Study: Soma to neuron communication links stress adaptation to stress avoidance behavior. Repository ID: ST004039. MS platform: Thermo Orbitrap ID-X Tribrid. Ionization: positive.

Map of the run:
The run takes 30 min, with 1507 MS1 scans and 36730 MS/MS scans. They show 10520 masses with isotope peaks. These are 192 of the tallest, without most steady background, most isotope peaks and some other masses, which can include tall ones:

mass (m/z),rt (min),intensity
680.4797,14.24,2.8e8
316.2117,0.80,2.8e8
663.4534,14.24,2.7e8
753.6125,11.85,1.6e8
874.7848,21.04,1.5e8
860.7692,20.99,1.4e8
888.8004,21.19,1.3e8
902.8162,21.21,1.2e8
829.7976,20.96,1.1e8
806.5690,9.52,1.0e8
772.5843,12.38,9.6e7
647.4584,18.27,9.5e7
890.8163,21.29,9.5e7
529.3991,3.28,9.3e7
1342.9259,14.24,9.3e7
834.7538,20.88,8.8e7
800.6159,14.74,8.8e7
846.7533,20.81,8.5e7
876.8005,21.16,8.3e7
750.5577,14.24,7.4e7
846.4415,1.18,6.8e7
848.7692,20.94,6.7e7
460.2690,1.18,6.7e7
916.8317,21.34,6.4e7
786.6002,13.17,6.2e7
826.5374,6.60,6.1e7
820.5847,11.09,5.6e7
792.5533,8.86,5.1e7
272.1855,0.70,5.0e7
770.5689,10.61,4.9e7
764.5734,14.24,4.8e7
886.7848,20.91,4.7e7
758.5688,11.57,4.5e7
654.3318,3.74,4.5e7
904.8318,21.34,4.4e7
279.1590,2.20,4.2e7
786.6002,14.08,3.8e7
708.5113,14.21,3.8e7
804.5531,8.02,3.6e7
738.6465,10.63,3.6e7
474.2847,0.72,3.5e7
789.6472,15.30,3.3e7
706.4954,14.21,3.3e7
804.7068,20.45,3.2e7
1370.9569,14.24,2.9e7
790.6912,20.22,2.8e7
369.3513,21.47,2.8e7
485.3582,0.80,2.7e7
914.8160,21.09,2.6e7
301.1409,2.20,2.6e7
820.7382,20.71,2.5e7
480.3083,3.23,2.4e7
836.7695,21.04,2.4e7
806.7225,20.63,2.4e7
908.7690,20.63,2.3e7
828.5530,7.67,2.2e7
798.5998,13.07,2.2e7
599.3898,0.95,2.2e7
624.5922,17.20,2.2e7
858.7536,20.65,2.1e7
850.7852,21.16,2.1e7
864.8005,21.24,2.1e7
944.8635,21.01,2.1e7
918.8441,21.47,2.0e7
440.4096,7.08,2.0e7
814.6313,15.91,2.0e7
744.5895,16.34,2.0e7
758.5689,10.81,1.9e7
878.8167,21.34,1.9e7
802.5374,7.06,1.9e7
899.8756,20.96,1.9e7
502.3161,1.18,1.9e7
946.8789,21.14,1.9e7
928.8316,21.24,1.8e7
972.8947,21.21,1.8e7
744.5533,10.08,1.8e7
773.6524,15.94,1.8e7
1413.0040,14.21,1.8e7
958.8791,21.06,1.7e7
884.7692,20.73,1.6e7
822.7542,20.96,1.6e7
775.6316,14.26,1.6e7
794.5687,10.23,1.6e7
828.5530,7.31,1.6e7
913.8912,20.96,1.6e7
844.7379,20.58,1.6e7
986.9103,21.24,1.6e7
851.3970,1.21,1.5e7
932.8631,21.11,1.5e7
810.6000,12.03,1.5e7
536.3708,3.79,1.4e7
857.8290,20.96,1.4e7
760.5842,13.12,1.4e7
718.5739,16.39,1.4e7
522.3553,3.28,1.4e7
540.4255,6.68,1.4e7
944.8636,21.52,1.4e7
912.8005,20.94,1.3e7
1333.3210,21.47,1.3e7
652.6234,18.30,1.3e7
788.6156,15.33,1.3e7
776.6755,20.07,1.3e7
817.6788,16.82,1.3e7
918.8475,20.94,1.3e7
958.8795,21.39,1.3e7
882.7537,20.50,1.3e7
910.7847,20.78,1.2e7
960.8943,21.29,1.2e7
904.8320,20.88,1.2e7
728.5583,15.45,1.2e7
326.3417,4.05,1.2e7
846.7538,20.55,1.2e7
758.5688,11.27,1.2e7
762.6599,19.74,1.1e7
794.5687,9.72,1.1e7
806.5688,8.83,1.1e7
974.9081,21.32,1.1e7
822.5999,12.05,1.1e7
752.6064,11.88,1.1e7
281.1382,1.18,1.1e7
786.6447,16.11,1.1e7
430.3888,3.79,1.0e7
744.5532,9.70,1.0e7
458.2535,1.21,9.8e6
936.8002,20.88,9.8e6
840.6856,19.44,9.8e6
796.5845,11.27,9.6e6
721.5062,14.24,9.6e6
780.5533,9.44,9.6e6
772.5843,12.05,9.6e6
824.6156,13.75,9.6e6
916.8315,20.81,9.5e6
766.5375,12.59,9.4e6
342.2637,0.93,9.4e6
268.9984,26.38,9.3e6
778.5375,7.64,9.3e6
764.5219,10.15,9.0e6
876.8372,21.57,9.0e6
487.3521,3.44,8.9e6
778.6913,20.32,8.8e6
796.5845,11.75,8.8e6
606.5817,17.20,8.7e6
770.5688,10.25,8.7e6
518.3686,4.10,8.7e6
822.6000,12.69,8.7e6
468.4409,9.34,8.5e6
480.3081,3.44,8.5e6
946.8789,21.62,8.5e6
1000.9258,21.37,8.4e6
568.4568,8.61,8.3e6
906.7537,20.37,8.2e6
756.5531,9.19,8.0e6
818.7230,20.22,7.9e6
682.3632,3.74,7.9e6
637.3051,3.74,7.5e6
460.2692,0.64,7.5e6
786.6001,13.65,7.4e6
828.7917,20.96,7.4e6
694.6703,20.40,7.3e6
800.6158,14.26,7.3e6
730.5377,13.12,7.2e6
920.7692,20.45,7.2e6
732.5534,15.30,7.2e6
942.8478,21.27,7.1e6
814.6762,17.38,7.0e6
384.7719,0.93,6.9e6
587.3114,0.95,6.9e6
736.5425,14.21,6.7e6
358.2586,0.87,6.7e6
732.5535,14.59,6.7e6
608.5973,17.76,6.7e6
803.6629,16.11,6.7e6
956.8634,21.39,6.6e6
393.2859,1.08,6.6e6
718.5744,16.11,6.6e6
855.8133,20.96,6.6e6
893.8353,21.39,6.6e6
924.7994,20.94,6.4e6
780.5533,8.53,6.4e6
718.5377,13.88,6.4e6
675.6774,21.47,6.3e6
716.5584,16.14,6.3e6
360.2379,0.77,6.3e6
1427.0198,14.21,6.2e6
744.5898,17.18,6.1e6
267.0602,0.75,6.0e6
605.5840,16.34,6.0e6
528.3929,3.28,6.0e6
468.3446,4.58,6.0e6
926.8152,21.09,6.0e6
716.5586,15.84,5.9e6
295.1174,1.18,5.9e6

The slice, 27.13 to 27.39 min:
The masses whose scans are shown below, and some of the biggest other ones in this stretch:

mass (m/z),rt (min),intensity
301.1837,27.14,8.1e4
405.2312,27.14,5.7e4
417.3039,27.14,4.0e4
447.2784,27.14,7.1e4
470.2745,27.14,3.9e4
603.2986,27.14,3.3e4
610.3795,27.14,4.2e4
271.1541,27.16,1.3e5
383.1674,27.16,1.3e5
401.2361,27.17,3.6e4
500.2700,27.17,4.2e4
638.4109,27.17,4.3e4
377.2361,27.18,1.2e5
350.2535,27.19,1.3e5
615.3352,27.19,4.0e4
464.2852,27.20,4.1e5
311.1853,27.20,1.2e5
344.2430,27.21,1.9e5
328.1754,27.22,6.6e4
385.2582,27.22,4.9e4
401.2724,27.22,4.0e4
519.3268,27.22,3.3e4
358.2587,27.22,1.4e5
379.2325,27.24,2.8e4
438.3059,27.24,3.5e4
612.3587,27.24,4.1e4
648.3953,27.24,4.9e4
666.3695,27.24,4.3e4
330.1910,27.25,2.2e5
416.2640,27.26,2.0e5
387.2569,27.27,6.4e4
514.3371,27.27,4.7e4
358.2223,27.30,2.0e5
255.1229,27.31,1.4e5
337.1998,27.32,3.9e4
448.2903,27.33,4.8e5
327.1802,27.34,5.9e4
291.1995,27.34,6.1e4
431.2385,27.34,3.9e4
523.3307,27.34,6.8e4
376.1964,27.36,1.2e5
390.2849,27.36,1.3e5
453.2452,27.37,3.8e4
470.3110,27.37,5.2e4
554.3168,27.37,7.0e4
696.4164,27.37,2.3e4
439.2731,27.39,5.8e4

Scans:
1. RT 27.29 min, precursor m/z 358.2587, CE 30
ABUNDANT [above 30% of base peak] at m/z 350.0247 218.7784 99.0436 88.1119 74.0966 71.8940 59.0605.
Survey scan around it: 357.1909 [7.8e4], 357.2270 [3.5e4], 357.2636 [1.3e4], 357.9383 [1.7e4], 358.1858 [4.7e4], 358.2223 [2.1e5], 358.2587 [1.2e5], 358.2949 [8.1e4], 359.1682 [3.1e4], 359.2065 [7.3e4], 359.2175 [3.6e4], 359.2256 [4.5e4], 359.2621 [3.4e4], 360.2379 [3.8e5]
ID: Ion formula probably C19H36NO5+. This scan alone may not settle the call. (p = 0.88) The spectrum may be mixed.
Assigned peaks: 74.0966 = C4H12N+; 88.1119 = C5H14N+; 99.0436 = C5H7O2+

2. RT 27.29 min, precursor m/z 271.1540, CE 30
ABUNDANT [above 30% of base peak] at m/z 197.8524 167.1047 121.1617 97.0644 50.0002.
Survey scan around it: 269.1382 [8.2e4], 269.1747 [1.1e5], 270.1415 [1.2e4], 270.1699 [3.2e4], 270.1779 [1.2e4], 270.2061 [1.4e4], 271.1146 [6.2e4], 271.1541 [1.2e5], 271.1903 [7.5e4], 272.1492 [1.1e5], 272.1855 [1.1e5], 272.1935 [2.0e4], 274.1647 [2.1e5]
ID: Ion formula probably C14H23O5+. This ion alone may not settle the call. Some main peaks are unassigned, so the spectrum may be mixed. The spectrum may be mixed.

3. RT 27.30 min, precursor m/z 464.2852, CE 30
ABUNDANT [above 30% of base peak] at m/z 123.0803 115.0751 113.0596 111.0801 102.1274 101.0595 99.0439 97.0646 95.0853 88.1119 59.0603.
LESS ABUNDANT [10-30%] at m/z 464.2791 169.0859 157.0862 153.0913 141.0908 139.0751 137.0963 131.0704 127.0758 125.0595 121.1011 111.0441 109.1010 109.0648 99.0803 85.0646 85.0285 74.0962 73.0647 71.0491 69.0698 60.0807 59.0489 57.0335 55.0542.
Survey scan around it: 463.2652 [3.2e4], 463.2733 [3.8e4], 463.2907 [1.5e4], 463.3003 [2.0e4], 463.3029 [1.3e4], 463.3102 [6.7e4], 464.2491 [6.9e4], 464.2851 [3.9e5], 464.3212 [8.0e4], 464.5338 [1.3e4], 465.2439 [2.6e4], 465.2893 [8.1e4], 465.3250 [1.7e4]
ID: Ion formula probably C22H42NO9+. (p = 0.75).
Assigned peaks: 55.0542 = C4H7+; 57.0335 = C3H5O+; 59.0489 = C3H7O+; 69.0698 = C5H9+; 71.0491 = C4H7O+; 73.0647 = C4H9O+; 85.0285 = C4H5O2+; 85.0646 = C5H9O+; 95.0853 = C7H11+; 97.0646 = C6H9O+; 99.0439 = C5H7O2+; 99.0803 = C6H11O+; 101.0595 = C5H9O2+; 109.0648 = C7H9O+; 109.1010 = C8H13+; 111.0441 = C6H7O2+; 111.0801 = C7H11O+; 113.0596 = C6H9O2+; 115.0751 = C6H11O2+; 121.1011 = C9H13+; 123.0803 = C8H11O+; 125.0595 = C7H9O2+; 127.0758 = C7H11O2+; 131.0704 = C6H11O3+; 137.0963 = C9H13O+; 139.0751 = C8H11O2+; 141.0908 = C8H13O2+; 153.0913 = C9H13O2+; 157.0862 = C8H13O3+; 169.0859 = C9H13O3+; 464.2791 = precursor

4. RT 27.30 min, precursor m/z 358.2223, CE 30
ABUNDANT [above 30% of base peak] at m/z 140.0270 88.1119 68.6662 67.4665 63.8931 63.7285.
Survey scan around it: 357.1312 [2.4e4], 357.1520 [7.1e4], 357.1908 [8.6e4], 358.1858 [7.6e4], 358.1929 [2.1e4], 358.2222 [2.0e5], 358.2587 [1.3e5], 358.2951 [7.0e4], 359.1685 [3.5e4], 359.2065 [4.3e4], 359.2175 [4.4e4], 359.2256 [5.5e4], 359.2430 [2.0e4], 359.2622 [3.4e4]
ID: Ion formula probably C18H32NO6+. This scan alone may not settle the call. Some main peaks are unassigned, so the spectrum may be mixed. The spectrum may be mixed.

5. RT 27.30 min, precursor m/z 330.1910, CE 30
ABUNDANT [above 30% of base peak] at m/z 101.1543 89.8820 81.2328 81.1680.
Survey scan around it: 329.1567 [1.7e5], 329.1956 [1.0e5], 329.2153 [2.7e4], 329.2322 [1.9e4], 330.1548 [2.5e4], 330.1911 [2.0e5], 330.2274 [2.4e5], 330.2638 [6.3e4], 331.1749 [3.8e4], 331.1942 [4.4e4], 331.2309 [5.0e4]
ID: Ion formula probably C16H28NO6+. This scan alone may not settle the call. Some main peaks are unassigned, so the spectrum may be mixed. The spectrum may be mixed.

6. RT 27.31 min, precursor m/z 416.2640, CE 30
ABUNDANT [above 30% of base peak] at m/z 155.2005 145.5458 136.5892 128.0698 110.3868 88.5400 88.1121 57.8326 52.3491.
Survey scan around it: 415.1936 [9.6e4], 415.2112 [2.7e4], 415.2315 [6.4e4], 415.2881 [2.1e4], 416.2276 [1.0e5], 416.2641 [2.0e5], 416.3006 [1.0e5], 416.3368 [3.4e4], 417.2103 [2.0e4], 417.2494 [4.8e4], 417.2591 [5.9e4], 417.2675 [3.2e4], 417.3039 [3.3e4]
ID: Ion formula probably C21H38NO7+. This scan alone may not settle the call. Some main peaks are unassigned, so the spectrum may be mixed. The spectrum may be mixed.

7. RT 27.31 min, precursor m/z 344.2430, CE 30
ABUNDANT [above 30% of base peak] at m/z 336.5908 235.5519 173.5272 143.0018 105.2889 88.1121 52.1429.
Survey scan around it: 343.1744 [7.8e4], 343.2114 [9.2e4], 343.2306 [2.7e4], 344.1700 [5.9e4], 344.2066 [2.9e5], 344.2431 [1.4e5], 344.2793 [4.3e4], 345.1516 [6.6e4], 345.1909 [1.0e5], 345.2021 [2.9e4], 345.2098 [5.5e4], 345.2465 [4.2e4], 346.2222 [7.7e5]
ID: Ion formula probably C18H34NO5+. This scan alone may not settle the call. Some main peaks are unassigned, so the spectrum may be mixed. The spectrum may be mixed.

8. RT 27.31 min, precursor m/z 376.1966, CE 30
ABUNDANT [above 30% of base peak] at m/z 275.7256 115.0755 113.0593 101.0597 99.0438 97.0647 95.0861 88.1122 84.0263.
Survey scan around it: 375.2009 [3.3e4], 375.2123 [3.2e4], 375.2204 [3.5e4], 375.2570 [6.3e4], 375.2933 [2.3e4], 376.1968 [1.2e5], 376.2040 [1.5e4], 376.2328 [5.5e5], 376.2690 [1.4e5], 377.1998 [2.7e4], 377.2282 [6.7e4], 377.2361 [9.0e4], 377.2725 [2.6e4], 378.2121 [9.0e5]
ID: Ion formula probably C17H30NO8+. (p = 0.85) The spectrum may be mixed.
Assigned peaks: 95.0861 = C7H11+; 97.0647 = C6H9O+; 99.0438 = C5H7O2+; 101.0597 = C5H9O2+; 113.0593 = C6H9O2+; 115.0755 = C6H11O2+

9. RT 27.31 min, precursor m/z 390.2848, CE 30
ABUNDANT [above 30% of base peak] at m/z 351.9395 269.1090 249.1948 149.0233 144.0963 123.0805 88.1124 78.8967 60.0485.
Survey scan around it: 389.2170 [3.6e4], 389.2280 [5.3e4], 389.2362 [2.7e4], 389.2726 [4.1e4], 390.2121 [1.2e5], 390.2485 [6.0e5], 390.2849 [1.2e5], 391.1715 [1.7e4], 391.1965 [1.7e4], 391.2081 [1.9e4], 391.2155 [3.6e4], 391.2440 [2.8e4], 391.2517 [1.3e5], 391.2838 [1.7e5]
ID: Ion formula probably C20H40NO6+. This scan alone may not settle the call. The spectrum may be mixed.

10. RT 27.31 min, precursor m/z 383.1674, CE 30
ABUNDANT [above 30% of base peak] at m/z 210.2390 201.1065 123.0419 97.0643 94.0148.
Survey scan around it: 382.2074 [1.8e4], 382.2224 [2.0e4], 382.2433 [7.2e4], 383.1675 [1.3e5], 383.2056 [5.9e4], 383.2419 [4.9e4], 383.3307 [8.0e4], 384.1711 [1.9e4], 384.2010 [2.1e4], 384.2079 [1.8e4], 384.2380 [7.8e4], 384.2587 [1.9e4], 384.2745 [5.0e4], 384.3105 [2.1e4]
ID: Ion formula C17H28NaO8+; adduct and structure open. This ion alone may not settle the call. The spectrum may be mixed.

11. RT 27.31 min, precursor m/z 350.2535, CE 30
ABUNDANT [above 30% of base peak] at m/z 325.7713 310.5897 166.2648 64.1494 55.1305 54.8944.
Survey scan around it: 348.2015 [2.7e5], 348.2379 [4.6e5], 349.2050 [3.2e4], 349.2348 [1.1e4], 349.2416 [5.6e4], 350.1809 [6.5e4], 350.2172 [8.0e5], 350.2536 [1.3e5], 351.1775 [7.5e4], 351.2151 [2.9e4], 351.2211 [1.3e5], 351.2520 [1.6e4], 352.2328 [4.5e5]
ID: Ion formula probably C17H36NO6+. This scan alone may not settle the call. Some main peaks are unassigned, so the spectrum may be mixed. The spectrum may be mixed.

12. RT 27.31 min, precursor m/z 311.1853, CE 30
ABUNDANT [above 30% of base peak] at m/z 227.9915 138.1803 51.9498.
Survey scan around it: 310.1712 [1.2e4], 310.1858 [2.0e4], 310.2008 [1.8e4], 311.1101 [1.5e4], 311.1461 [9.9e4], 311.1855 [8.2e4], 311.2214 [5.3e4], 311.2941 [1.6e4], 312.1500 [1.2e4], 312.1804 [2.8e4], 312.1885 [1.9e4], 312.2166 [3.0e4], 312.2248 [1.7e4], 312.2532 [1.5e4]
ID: Ion formula probably C17H27O5+. This ion alone may not settle the call. The spectrum may be mixed.

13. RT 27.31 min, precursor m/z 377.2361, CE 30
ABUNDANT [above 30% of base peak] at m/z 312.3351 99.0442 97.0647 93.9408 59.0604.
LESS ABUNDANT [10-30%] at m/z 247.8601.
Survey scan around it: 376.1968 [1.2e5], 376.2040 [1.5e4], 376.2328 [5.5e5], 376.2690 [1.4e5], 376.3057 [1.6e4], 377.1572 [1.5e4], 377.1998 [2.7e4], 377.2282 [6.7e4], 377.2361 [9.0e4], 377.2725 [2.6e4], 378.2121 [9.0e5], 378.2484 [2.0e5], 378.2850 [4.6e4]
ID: Ion formula probably C18H34NO7+. The selected precursor is its M+1 isotope peak. The spectrum may be mixed.

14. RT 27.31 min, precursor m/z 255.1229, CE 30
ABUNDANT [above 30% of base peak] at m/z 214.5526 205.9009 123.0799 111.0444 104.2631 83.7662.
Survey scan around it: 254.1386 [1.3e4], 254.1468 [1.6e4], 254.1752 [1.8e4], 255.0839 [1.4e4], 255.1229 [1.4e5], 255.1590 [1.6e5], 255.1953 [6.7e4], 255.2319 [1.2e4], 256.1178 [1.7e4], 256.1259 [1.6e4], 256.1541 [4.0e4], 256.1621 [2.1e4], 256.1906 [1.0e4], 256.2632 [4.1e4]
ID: Ion formula probably C13H19O5+. This ion alone may not settle the call. Some main peaks are unassigned, so the spectrum may be mixed. The spectrum may be mixed.

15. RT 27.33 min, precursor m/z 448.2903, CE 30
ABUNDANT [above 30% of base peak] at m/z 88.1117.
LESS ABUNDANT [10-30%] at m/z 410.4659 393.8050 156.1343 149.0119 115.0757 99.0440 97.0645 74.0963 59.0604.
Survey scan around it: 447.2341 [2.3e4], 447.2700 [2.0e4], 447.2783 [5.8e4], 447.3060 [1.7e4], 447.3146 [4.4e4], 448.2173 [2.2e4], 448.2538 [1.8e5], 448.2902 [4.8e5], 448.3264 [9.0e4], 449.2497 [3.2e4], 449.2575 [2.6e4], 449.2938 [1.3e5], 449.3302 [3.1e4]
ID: Ion formula probably C22H42NO8+. This ion alone may not settle the call. (p = 0.65).
Assigned peaks: 74.0963 = C4H12N+; 88.1117 = C5H14N+; 97.0645 = C6H9O+; 99.0440 = C5H7O2+; 115.0757 = C6H11O2+

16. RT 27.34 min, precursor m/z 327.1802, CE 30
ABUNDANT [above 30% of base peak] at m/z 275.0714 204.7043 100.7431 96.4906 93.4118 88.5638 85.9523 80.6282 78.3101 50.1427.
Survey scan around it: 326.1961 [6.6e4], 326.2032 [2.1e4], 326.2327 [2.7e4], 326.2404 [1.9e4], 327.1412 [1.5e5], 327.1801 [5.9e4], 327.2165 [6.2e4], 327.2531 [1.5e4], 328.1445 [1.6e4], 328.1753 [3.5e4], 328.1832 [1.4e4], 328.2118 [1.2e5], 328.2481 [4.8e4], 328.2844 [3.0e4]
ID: Ion formula probably C17H27O6+. This ion alone may not settle the call. Some main peaks are unassigned, so the spectrum may be mixed. The spectrum may be mixed.

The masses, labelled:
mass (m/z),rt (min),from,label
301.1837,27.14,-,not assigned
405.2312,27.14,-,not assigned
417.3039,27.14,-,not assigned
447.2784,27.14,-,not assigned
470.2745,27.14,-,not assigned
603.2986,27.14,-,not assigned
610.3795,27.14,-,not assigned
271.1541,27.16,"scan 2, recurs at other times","tentatively C14H23O5+ (the spectrum may be mixed) (perhaps background, or a peak's tail)"
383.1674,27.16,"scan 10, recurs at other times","probably C17H28NaO8+ (the spectrum may be mixed) (perhaps background, or a peak's tail)"
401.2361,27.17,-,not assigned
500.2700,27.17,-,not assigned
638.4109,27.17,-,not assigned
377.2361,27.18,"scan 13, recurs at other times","perhaps an isotope peak of C18H34NO7+ (perhaps background, or a peak's tail)"
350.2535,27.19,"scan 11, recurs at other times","tentatively C17H36NO6+ (the spectrum may be mixed) (perhaps background, or a peak's tail)"
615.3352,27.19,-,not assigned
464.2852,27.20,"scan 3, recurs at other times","tentatively C22H42NO9+ (perhaps background, or a peak's tail)"
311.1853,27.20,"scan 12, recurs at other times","tentatively C17H27O5+ (the spectrum may be mixed) (perhaps background, or a peak's tail)"
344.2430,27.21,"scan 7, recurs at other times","tentatively C18H34NO5+ (the spectrum may be mixed) (perhaps background, or a peak's tail)"
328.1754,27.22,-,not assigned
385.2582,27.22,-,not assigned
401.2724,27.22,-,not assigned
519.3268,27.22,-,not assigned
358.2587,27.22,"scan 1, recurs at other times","tentatively C19H36NO5+ (the spectrum may be mixed) (perhaps background, or a peak's tail)"
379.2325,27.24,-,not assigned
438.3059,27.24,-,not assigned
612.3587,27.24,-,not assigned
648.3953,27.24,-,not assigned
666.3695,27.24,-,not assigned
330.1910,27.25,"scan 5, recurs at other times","tentatively C16H28NO6+ (the spectrum may be mixed) (perhaps background, or a peak's tail)"
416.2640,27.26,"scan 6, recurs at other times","tentatively C21H38NO7+ (the spectrum may be mixed) (perhaps background, or a peak's tail)"
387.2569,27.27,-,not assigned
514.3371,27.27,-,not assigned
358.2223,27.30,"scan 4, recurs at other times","tentatively C18H32NO6+ (the spectrum may be mixed) (perhaps background, or a peak's tail)"
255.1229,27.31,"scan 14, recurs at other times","tentatively C13H19O5+ (the spectrum may be mixed) (perhaps background, or a peak's tail)"
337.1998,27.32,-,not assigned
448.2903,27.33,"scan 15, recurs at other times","tentatively C22H42NO8+ (perhaps background, or a peak's tail)"
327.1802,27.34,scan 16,tentatively C17H27O6+ (the spectrum may be mixed)
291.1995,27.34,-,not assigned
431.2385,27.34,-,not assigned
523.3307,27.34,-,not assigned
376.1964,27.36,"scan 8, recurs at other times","tentatively C17H30NO8+ (the spectrum may be mixed) (perhaps background, or a peak's tail)"
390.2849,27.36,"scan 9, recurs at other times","tentatively C20H40NO6+ (the spectrum may be mixed) (perhaps background, or a peak's tail)"
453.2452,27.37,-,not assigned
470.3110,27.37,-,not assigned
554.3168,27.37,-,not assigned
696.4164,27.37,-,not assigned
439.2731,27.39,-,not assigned